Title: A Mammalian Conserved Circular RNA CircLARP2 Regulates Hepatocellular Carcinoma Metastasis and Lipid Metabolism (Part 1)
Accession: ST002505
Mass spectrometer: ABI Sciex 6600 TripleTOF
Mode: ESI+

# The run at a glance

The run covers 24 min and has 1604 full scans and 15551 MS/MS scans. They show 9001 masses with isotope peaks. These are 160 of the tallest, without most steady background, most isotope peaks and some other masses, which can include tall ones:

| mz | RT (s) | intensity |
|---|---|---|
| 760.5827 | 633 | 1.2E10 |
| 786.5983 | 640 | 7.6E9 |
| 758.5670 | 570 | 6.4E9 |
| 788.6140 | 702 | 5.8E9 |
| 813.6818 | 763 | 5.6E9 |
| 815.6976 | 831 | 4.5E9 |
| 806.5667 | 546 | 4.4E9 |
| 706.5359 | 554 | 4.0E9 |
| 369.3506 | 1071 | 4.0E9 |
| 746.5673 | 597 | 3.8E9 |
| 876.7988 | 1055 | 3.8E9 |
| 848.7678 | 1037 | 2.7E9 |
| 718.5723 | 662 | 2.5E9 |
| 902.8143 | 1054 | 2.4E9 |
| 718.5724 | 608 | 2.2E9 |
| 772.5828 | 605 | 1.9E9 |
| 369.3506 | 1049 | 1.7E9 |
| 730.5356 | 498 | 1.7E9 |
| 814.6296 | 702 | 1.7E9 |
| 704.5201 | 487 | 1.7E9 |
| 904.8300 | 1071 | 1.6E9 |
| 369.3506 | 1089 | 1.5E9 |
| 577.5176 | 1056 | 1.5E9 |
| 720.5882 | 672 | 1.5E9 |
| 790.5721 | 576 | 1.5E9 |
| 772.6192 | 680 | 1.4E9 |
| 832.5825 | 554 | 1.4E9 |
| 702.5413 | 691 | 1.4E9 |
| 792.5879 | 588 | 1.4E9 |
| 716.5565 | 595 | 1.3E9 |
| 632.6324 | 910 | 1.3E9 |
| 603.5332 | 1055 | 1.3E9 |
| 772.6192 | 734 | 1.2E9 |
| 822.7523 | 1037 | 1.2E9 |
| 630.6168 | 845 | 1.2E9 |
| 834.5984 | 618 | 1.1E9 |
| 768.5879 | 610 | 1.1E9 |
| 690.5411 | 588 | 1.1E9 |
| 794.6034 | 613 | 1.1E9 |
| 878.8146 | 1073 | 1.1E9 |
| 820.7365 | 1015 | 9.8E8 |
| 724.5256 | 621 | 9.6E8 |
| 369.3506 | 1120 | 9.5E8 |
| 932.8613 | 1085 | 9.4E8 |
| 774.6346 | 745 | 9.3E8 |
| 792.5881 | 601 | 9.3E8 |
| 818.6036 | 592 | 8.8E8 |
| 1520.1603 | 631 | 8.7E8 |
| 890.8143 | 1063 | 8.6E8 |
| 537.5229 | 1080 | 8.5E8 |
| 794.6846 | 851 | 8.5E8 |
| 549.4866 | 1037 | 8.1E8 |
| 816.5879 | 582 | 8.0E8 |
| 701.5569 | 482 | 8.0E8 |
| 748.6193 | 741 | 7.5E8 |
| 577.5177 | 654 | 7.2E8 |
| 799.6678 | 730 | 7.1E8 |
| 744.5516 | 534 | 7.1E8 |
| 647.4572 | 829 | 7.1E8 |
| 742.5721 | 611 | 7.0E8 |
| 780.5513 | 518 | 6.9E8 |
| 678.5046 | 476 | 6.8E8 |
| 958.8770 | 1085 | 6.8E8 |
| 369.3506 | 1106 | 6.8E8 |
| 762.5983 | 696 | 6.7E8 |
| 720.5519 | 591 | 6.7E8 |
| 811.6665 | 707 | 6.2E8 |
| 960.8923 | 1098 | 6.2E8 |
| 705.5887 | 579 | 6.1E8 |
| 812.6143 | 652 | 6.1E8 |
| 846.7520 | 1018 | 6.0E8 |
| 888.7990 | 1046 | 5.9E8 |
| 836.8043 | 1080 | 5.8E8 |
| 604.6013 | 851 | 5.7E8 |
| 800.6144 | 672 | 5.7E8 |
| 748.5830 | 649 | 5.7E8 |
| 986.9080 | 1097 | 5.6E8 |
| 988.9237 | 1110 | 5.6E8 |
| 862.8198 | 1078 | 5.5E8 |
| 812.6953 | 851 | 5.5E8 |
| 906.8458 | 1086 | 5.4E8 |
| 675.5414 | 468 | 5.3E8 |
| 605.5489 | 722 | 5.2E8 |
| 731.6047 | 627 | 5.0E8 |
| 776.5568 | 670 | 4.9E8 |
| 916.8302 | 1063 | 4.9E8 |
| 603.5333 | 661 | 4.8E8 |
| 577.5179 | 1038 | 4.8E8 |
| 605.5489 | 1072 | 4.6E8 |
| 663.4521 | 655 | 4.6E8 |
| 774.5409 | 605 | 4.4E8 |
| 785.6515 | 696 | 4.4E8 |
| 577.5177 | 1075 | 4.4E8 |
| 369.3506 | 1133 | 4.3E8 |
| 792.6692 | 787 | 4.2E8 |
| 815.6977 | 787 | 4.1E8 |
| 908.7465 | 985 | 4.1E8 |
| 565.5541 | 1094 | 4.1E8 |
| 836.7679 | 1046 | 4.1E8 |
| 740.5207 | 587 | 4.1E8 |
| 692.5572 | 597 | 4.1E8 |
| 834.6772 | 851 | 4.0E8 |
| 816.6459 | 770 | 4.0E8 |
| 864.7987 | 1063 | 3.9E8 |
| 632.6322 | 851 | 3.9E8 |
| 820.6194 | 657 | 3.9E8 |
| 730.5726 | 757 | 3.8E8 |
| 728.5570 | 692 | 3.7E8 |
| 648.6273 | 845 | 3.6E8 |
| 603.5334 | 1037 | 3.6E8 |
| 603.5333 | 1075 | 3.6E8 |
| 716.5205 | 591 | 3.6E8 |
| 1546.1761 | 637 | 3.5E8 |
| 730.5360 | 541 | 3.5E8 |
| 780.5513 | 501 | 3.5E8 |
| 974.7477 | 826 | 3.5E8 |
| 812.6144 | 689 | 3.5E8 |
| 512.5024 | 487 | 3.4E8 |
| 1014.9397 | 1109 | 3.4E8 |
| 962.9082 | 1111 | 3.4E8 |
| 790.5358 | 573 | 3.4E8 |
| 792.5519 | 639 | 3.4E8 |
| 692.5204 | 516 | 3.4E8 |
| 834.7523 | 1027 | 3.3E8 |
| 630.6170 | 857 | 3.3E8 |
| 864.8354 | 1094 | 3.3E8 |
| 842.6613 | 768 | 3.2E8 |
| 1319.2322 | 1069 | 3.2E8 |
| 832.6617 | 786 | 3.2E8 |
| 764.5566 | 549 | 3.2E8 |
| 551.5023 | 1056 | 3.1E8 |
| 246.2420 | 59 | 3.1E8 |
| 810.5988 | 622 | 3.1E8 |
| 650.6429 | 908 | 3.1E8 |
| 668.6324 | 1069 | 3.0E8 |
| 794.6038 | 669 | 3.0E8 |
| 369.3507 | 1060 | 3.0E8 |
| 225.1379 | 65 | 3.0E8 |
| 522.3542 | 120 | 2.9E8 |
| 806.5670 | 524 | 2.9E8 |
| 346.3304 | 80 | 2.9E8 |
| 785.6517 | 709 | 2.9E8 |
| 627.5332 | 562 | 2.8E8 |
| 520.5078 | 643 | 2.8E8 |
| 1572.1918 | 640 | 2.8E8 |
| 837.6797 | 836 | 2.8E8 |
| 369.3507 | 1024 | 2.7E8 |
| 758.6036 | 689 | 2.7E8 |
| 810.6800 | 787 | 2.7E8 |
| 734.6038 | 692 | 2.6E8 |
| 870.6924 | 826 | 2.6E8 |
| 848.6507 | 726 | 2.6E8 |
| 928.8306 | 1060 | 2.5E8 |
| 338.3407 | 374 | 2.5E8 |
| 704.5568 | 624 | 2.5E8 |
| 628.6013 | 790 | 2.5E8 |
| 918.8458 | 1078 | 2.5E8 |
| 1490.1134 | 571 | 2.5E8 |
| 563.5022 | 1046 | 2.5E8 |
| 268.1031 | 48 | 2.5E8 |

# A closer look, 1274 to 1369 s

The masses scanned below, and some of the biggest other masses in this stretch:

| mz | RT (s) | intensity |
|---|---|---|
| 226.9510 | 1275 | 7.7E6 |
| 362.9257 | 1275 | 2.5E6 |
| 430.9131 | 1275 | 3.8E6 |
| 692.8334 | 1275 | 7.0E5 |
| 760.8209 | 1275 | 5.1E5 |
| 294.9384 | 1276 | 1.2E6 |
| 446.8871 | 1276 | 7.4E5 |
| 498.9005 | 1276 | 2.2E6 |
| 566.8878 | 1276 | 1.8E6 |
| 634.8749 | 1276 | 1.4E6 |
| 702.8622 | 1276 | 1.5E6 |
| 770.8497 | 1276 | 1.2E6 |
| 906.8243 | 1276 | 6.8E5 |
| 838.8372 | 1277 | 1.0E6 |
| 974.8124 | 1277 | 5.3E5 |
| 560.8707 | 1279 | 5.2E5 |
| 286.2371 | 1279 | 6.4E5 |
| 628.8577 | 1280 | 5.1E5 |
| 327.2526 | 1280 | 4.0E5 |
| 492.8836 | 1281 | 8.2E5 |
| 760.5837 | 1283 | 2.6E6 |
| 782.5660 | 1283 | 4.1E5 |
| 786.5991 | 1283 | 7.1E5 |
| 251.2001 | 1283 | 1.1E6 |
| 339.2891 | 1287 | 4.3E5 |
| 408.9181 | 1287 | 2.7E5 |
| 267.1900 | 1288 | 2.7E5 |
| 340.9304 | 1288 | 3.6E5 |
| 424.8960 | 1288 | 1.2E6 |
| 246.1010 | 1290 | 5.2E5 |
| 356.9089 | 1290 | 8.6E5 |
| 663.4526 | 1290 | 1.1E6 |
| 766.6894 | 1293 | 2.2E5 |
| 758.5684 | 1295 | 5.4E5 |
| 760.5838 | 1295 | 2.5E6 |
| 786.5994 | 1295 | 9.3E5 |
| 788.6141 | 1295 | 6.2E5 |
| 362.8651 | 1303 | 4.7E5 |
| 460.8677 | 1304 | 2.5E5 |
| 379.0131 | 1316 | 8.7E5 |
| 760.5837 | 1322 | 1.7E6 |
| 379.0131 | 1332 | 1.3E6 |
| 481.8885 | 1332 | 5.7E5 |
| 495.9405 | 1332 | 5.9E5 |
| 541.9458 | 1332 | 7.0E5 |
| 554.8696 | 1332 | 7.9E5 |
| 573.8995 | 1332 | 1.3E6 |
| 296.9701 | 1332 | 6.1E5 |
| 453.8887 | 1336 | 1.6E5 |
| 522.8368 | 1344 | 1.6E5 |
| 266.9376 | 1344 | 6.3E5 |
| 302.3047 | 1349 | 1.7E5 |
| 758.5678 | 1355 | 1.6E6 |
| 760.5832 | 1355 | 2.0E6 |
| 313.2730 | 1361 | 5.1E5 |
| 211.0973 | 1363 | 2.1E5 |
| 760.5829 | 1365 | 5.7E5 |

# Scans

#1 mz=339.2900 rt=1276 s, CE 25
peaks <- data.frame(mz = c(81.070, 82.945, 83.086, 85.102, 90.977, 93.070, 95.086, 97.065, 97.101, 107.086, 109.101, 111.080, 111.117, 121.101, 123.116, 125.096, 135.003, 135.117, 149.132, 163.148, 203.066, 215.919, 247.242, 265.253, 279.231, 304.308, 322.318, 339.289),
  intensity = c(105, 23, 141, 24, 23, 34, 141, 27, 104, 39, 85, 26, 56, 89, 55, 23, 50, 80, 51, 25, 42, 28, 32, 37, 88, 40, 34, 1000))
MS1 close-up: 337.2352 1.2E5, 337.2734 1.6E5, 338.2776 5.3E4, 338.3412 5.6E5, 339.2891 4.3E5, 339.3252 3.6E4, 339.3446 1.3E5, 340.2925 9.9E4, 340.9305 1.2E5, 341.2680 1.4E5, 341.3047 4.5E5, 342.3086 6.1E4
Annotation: Ion formula C21H39O3+; adduct and structure open. (p = 1.00).
Peak assignments:
81.070: C6H9+
83.086: C6H11+
85.102: C6H13+
93.070: C7H9+
95.086: C7H11+
97.065: C6H9O+
97.101: C7H13+
107.086: C8H11+
109.101: C8H13+
111.080: C7H11O+
111.117: C8H15+
121.101: C9H13+
123.116: C9H15+
125.096: C8H13O+
135.117: C10H15+
149.132: C11H17+ (C10H22O3 lost)
163.148: C12H19+ (C9H20O3 lost)
247.242: C18H31+ (C3H8O3 lost)
265.253: C18H33O+ (C3H6O2 lost)
279.231: C18H31O2+ (C3H8O lost)
339.289: C21H39O3+ (precursor)

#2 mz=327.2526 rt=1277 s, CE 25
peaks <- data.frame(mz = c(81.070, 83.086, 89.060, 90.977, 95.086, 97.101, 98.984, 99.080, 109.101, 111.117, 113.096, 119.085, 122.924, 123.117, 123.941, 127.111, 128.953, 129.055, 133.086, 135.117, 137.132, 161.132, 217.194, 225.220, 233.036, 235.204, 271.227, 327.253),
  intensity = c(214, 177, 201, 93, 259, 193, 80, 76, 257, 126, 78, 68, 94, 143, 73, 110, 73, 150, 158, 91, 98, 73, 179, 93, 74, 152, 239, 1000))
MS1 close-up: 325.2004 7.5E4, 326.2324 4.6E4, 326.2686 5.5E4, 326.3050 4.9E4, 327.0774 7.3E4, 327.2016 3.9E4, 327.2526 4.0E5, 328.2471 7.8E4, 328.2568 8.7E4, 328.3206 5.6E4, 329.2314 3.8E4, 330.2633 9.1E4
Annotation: Ion formula C19H35O4+; adduct and structure open. (p = 0.98).
Peak assignments:
81.070: C6H9+
83.086: C6H11+
95.086: C7H11+
97.101: C7H13+
99.080: C6H11O+
109.101: C8H13+
111.117: C8H15+
113.096: C7H13O+
119.085: C9H11+
123.117: C9H15+
127.111: C8H15O+
129.055: C6H9O3+ (C13H26O lost)
135.117: C10H15+ (C9H20O4 lost)
137.132: C10H17+ (C9H18O4 lost)
161.132: C12H17+
217.194: C16H25+
271.227: C16H31O3+ (C3H4O lost)
327.253: C19H35O4+ (precursor)

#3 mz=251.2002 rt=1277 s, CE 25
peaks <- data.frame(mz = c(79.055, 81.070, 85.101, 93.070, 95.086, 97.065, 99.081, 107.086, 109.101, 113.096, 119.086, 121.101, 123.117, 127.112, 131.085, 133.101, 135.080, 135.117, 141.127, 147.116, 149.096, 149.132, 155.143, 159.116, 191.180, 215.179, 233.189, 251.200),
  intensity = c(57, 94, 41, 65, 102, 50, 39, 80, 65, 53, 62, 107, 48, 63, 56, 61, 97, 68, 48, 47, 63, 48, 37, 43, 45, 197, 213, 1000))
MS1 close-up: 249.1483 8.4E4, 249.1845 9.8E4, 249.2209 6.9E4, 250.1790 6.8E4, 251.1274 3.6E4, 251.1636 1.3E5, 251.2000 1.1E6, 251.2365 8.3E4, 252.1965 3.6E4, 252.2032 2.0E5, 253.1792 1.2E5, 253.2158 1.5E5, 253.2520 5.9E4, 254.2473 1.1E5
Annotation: Ion formula C16H27O2+; adduct and structure open. (p = 1.00).
Peak assignments:
79.055: C6H7+ (C10H20O2 lost)
81.070: C6H9+ (C10H18O2 lost)
85.101: C6H13+ (C10H14O2 lost)
93.070: C7H9+ (C9H18O2 lost)
95.086: C7H11+ (C9H16O2 lost)
97.065: C6H9O+ (C10H18O lost)
99.081: C6H11O+ (C10H16O lost)
107.086: C8H11+ (C8H16O2 lost)
109.101: C8H13+ (C8H14O2 lost)
113.096: C7H13O+ (C9H14O lost)
119.086: C9H11+ (C7H16O2 lost)
121.101: C9H13+ (C7H14O2 lost)
123.117: C9H15+ (C7H12O2 lost)
127.112: C8H15O+ (C8H12O lost)
131.085: C10H11+
133.101: C10H13+ (C6H14O2 lost)
135.080: C9H11O+ (C7H16O lost)
135.117: C10H15+ (C6H12O2 lost)
141.127: C9H17O+ (C7H10O lost)
147.116: C11H15+ (C5H12O2 lost)
149.096: C10H13O+ (C6H14O lost)
149.132: C11H17+ (C5H10O2 lost)
155.143: C10H19O+ (C6H8O lost)
191.180: C14H23+ (C2H4O2 lost)
215.179: C16H23+ (2 H2O lost)
233.189: C16H25O+ (H2O lost)
251.200: C16H27O2+ (precursor)

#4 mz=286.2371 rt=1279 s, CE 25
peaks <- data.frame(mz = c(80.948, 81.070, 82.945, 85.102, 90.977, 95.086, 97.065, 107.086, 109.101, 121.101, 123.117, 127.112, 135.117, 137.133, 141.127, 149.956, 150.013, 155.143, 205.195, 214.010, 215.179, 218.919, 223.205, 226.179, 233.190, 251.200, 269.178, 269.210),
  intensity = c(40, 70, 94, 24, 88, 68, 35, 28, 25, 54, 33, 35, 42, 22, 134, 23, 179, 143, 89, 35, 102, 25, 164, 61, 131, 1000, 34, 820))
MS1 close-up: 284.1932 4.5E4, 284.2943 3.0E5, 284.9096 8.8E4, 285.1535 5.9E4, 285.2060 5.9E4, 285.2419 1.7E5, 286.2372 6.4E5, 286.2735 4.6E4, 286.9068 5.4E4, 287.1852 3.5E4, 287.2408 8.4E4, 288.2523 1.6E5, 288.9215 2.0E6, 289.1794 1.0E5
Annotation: C16H32NO3+; most likely C16H28O3 as [M+NH4]+. No structure assigned. (p = 0.84).
Peak assignments:
81.070: C6H9+
95.086: C7H11+ (C9H21NO3 lost)
121.101: C9H13+
135.117: C10H15+
141.127: C9H17O+ (C7H15NO2 lost)
155.143: C10H19O+ (C6H13NO2 lost)
205.195: C15H25+
215.179: C16H23+
223.205: C15H27O+ (CH5NO2 lost)
233.190: C16H25O+ (2 H2O + NH3 lost)
251.200: C16H27O2+ (H2O + NH3 lost)
269.210: C16H29O3+ (NH3 lost)

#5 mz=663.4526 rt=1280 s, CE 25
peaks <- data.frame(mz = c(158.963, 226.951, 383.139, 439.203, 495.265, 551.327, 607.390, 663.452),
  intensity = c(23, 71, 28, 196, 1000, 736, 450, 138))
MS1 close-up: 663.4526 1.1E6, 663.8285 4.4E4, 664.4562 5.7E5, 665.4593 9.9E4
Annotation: Level 2: Tris(2,4-di-tert-butylphenyl)phosphate | C42H63O4P | [M+H]+ | CC(C)(C)c1ccc(OP(=O)(Oc2ccc(C(C)(C)C)cc2C(C)(C)C)Oc2ccc(C(C)(C)C)cc2C(C)(C)C)c(C(C)(C)C)c1.
Peak assignments:
439.203: C26H32O4P+
495.265: C30H40O4P+ (C12H24 lost)
551.327: C34H48O4P+ (C8H16 lost)
607.390: C38H56O4P+ (C4H8 lost)
663.452: C42H64O4P+ (precursor)

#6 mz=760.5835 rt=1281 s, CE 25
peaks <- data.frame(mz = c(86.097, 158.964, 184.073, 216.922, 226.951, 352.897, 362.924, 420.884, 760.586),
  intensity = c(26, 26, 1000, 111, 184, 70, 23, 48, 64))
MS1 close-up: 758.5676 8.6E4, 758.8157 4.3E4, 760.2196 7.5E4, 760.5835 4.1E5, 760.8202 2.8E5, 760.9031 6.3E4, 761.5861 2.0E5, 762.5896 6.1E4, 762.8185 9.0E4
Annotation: Likely the lipid PC 34:1 (C42H82NO8P, [M+H]+). This ion alone may not settle the call. (p = 0.87) The spectrum may be mixed.
Peak assignments:
184.073: C5H15NO4P+
760.586: C42H83NO8P+ (precursor)

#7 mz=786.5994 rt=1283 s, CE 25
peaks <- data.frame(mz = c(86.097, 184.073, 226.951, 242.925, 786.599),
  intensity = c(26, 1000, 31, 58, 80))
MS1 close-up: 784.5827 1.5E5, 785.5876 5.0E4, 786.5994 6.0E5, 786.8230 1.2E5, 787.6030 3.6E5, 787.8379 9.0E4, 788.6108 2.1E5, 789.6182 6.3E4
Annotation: phosphatidylcholine; PC 36:2; C44H84NO8P; [M+H]+. Only the total of carbons and double bonds is known.
Peak assignments:
184.073: C5H15NO4P+
786.599: C44H85NO8P+ (precursor)

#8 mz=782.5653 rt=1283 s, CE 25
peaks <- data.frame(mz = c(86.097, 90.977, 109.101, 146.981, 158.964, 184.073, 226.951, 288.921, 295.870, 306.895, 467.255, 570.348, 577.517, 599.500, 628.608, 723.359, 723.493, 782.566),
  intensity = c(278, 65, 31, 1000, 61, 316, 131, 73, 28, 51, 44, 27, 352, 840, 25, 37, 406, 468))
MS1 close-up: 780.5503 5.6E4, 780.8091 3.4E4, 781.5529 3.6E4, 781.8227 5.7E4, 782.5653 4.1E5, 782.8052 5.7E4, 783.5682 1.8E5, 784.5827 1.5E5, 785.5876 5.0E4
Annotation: Elutes with scan 6, and the two masses fit one molecule, C42H82NO8P, as [M+H]+ there and [M+Na]+ here. Lipid PC 34:1 (C42H82NO8P, [M+Na]+); chains and positions are not fixed. (p = 0.95).
Peak assignments:
86.097: C5H12N+
146.981: C2H5NaO4P+
577.517: C35H70NaO4+
599.500: C37H68NaO4+ (C5H14NO4P lost)
723.493: C39H73NaO8P+ (C3H9N lost)
782.566: C42H82NNaO8P+ (precursor)

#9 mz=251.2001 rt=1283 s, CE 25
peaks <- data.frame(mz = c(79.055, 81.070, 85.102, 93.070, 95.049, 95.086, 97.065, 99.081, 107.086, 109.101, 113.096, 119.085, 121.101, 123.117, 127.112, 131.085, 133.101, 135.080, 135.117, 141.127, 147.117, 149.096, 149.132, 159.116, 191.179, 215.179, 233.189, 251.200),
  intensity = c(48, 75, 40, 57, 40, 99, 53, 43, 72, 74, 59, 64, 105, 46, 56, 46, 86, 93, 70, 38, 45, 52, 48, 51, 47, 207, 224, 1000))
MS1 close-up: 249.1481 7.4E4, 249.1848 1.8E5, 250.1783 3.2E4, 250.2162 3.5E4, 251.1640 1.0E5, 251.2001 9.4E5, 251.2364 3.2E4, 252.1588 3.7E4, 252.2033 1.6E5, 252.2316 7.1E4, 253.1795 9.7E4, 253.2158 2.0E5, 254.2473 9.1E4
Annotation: Ion formula C16H27O2+; adduct and structure open. (p = 1.00).
Peak assignments:
79.055: C6H7+ (C10H20O2 lost)
81.070: C6H9+ (C10H18O2 lost)
85.102: C6H13+ (C10H14O2 lost)
93.070: C7H9+ (C9H18O2 lost)
95.049: C6H7O+ (C10H20O lost)
95.086: C7H11+ (C9H16O2 lost)
97.065: C6H9O+ (C10H18O lost)
99.081: C6H11O+ (C10H16O lost)
107.086: C8H11+ (C8H16O2 lost)
109.101: C8H13+ (C8H14O2 lost)
113.096: C7H13O+ (C9H14O lost)
119.085: C9H11+ (C7H16O2 lost)
121.101: C9H13+ (C7H14O2 lost)
123.117: C9H15+ (C7H12O2 lost)
127.112: C8H15O+ (C8H12O lost)
131.085: C10H11+
133.101: C10H13+ (C6H14O2 lost)
135.080: C9H11O+ (C7H16O lost)
135.117: C10H15+ (C6H12O2 lost)
141.127: C9H17O+ (C7H10O lost)
147.117: C11H15+ (C5H12O2 lost)
149.096: C10H13O+ (C6H14O lost)
149.132: C11H17+ (C5H10O2 lost)
191.179: C14H23+ (C2H4O2 lost)
215.179: C16H23+ (2 H2O lost)
233.189: C16H25O+ (H2O lost)
251.200: C16H27O2+ (precursor)

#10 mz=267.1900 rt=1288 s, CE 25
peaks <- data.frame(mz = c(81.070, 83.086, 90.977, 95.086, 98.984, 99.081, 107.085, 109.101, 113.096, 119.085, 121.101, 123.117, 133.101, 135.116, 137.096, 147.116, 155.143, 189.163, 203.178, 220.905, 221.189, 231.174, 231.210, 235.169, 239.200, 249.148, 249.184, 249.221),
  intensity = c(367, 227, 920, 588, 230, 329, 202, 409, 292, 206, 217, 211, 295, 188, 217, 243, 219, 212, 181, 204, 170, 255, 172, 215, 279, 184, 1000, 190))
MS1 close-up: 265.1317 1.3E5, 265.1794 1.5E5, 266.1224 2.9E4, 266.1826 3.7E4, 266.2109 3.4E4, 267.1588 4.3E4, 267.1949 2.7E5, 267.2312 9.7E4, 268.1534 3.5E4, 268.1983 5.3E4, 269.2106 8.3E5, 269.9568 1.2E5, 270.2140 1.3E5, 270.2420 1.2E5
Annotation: By mass alone: 133.101 C10H13+, 123.117 C9H15+, 121.101 C9H13+, 119.085 C9H11+, 109.101 C8H13+, 107.085 C8H11+, 95.086 C7H11+, 83.086 C6H11+, 81.070 C6H9+.

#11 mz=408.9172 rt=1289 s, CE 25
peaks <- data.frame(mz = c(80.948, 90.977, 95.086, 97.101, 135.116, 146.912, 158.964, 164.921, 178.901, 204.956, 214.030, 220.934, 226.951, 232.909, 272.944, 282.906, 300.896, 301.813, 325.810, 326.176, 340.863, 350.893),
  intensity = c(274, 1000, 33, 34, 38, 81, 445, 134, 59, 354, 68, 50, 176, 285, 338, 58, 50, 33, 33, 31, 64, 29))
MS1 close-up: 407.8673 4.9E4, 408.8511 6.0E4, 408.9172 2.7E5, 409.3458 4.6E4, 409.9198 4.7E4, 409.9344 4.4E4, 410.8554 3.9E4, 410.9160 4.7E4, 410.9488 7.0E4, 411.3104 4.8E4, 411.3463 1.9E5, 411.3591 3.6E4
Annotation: Likely inorganic or metal-containing ion. (p = 0.80)

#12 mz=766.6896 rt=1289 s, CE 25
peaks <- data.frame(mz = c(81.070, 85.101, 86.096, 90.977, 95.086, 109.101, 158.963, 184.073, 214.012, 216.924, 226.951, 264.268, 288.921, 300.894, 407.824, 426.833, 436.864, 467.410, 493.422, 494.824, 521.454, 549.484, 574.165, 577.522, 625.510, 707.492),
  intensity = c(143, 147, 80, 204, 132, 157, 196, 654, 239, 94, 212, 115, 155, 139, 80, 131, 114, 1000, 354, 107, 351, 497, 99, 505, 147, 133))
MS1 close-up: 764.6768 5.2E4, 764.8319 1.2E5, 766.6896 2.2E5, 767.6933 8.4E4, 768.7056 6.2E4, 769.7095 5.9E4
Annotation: By mass alone: 109.101 C8H13+, 95.086 C7H11+, 86.096 C5H12N+, 85.101 C6H13+, 81.070 C6H9+.

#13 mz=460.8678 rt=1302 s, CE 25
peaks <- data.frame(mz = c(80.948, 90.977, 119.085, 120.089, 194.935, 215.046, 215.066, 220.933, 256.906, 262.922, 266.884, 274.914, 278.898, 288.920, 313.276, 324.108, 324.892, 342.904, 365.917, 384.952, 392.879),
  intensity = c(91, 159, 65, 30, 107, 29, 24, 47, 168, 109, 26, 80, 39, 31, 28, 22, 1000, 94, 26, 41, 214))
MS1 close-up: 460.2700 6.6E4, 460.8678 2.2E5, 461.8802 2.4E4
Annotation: Likely inorganic or metal-containing ion. (p = 0.80)

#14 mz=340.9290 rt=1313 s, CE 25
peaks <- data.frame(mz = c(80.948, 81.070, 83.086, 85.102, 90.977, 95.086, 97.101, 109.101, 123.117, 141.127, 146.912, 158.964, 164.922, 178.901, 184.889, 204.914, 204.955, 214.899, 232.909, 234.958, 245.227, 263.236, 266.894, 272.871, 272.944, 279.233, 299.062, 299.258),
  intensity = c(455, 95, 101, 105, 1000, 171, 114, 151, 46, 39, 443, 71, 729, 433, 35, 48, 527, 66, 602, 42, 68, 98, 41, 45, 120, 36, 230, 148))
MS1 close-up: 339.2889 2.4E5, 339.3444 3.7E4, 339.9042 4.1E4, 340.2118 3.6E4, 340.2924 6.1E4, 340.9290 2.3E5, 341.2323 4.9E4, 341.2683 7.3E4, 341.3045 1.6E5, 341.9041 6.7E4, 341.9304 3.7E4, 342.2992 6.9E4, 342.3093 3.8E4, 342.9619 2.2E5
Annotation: By mass alone: 109.101 C8H13+, 97.101 C7H13+, 95.086 C7H11+, 85.102 C6H13+, 83.086 C6H11+, 81.070 C6H9+. The spectrum may be mixed.

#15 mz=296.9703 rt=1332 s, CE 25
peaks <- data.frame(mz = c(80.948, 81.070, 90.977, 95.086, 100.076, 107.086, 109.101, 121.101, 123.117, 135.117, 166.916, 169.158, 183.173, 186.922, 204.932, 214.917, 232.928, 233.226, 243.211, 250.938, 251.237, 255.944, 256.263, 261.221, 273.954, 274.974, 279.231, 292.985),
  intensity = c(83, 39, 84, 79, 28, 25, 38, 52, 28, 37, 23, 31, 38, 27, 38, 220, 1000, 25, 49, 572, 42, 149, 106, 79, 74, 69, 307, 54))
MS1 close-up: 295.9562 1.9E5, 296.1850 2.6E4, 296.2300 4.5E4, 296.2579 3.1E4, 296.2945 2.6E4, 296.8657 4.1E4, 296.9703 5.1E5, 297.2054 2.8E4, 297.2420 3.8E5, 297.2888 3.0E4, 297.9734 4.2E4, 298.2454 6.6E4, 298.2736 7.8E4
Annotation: By mass alone: 95.086 C7H11+. The spectrum may be mixed.

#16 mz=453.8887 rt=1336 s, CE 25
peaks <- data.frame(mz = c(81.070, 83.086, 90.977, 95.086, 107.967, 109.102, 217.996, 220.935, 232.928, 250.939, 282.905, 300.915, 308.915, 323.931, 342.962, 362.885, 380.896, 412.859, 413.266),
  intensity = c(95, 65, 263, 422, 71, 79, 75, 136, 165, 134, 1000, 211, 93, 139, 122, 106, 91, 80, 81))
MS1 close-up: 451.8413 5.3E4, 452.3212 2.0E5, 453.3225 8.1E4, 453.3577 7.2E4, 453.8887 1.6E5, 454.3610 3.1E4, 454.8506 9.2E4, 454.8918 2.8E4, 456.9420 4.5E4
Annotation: Likely inorganic or metal-containing ion. (p = 0.80)

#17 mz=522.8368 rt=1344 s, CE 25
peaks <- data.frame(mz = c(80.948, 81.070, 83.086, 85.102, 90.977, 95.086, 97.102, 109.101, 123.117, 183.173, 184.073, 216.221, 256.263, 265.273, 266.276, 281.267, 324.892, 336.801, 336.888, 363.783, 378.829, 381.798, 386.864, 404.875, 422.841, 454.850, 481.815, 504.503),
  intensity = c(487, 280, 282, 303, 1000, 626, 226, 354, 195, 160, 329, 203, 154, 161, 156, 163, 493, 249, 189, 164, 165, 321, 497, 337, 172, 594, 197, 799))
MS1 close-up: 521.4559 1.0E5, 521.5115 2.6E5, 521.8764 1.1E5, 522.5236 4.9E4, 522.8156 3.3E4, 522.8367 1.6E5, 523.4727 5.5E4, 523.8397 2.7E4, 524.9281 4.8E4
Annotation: By mass alone: 123.117 C9H15+, 109.101 C8H13+, 97.102 C7H13+, 95.086 C7H11+, 85.102 C6H13+, 83.086 C6H11+, 81.070 C6H9+.

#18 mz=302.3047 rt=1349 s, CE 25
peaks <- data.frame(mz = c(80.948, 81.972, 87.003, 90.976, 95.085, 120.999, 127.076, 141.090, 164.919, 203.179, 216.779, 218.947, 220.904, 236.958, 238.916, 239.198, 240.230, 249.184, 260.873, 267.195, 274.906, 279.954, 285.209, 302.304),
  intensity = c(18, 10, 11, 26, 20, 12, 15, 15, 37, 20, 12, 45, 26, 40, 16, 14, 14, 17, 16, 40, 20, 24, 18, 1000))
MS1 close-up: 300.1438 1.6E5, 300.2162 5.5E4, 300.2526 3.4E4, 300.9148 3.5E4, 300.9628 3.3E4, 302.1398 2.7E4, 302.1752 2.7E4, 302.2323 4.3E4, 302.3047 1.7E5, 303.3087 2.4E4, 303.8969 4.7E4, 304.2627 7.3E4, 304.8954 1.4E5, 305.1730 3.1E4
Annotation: By mass alone: 95.085 C7H11+.

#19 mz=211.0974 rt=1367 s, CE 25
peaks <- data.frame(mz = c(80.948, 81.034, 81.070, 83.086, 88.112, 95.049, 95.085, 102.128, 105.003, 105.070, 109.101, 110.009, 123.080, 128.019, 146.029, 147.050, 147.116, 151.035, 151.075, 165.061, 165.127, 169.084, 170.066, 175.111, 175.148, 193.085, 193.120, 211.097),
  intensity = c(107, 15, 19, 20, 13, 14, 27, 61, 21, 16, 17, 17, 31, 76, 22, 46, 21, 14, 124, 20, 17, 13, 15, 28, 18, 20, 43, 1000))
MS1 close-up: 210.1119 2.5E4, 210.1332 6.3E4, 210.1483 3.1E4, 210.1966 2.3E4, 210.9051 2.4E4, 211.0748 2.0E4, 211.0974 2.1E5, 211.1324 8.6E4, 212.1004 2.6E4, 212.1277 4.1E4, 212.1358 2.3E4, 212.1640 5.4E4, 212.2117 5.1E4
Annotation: Ion formula probably C11H15O4+.

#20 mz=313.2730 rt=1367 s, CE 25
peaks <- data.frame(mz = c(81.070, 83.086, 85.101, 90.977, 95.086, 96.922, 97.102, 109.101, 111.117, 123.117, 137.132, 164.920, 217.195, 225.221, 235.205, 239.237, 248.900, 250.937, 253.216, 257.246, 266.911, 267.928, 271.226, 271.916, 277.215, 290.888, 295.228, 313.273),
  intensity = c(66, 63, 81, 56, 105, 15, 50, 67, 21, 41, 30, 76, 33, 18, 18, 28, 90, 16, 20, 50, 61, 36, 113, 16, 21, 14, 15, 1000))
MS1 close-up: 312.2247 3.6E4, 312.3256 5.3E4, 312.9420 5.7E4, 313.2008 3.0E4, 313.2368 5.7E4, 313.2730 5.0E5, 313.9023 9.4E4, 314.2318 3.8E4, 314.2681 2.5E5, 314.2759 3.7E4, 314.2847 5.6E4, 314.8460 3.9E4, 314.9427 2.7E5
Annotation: Likely the lipid MG 16:0 (C19H38O4, [M+H-H2O]+). (p = 0.72).
Peak assignments:
81.070: C6H9+
83.086: C6H11+
85.101: C6H13+
95.086: C7H11+
97.102: C7H13+
109.101: C8H13+
111.117: C8H15+
123.117: C9H15+ (C10H22O3 lost)
137.132: C10H17+ (C9H20O3 lost)
217.195: C16H25+
225.221: C15H29O+ (C4H8O2 lost)
239.237: C16H31O+ (C3H6O2 lost)
253.216: C16H29O2+ (C3H8O lost)
271.226: C16H31O3+ (C3H6 lost)
313.273: C19H37O3+ (precursor)

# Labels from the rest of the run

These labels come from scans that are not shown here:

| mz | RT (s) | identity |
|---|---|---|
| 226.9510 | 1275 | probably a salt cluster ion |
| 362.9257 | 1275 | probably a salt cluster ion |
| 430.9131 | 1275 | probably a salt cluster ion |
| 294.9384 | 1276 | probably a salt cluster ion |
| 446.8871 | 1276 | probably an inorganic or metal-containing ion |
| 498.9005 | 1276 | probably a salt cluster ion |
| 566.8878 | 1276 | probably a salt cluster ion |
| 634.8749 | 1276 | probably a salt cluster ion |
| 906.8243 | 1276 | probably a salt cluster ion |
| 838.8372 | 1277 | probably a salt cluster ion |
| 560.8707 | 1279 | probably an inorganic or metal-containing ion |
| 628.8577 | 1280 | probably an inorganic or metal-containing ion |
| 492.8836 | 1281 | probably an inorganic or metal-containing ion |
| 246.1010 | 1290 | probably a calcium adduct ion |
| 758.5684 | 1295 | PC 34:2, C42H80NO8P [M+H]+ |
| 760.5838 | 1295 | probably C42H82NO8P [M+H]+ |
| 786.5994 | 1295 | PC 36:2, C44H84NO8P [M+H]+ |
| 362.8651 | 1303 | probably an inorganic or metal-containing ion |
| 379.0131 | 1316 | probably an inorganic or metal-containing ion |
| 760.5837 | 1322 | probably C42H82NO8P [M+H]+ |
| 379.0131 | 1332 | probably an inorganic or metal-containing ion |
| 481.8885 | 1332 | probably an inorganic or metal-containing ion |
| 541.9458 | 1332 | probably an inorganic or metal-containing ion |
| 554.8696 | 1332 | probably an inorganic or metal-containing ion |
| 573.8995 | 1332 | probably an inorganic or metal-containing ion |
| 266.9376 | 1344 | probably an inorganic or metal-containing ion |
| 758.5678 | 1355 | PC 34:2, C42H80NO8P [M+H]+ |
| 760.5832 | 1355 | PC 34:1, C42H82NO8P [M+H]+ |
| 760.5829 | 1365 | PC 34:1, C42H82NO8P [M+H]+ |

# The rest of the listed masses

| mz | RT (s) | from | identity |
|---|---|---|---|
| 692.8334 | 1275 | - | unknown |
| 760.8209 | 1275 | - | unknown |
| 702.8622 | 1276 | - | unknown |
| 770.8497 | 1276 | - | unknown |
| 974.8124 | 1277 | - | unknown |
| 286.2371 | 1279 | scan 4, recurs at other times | probably C16H28O3 [M+NH4]+ (perhaps background, or a peak's tail) |
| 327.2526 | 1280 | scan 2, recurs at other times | C19H35O4+ (perhaps background, or a peak's tail) |
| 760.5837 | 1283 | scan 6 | likely PC 34:1, C42H82NO8P [M+H]+ (the spectrum may be mixed) |
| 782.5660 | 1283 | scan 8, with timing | probably [M+Na]+ of the molecule that gives 760.5837 (likely PC 34:1) |
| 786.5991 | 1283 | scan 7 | PC 36:2, C44H84NO8P [M+H]+ |
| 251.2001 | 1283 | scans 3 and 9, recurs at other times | C16H27O2+ (perhaps background, or a peak's tail) |
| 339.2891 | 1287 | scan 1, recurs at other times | C21H39O3+ (perhaps background, or a peak's tail) |
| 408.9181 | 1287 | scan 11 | probably an inorganic or metal-containing ion |
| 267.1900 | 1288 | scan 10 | unknown |
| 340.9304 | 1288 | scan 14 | unknown |
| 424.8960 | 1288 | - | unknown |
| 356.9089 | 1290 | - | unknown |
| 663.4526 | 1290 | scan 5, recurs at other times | putatively Tris(2,4-di-tert-butylphenyl)phosphate, C42H63O4P [M+H]+, usually a lab contaminant (perhaps background, or a peak's tail) |
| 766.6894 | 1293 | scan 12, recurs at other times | unknown (perhaps background, or a peak's tail) |
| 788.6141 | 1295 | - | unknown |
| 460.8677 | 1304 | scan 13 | probably an inorganic or metal-containing ion |
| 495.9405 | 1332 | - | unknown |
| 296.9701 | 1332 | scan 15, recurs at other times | unknown (perhaps background, or a peak's tail) |
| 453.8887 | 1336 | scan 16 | probably an inorganic or metal-containing ion |
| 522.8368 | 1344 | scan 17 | unknown |
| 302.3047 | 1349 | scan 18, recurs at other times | unknown (perhaps background, or a peak's tail) |
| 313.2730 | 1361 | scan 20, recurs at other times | likely MG 16:0, C19H38O4 [M+H-H2O]+ (perhaps background, or a peak's tail) |
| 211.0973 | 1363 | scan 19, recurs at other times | tentatively C11H15O4+ (perhaps background, or a peak's tail) |

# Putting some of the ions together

- At 1283 s, 2 masses probably come from one molecule, likely PC 34:1 (C42H82NO8P): 760.5837 [M+H]+ and 782.5660 [M+Na]+.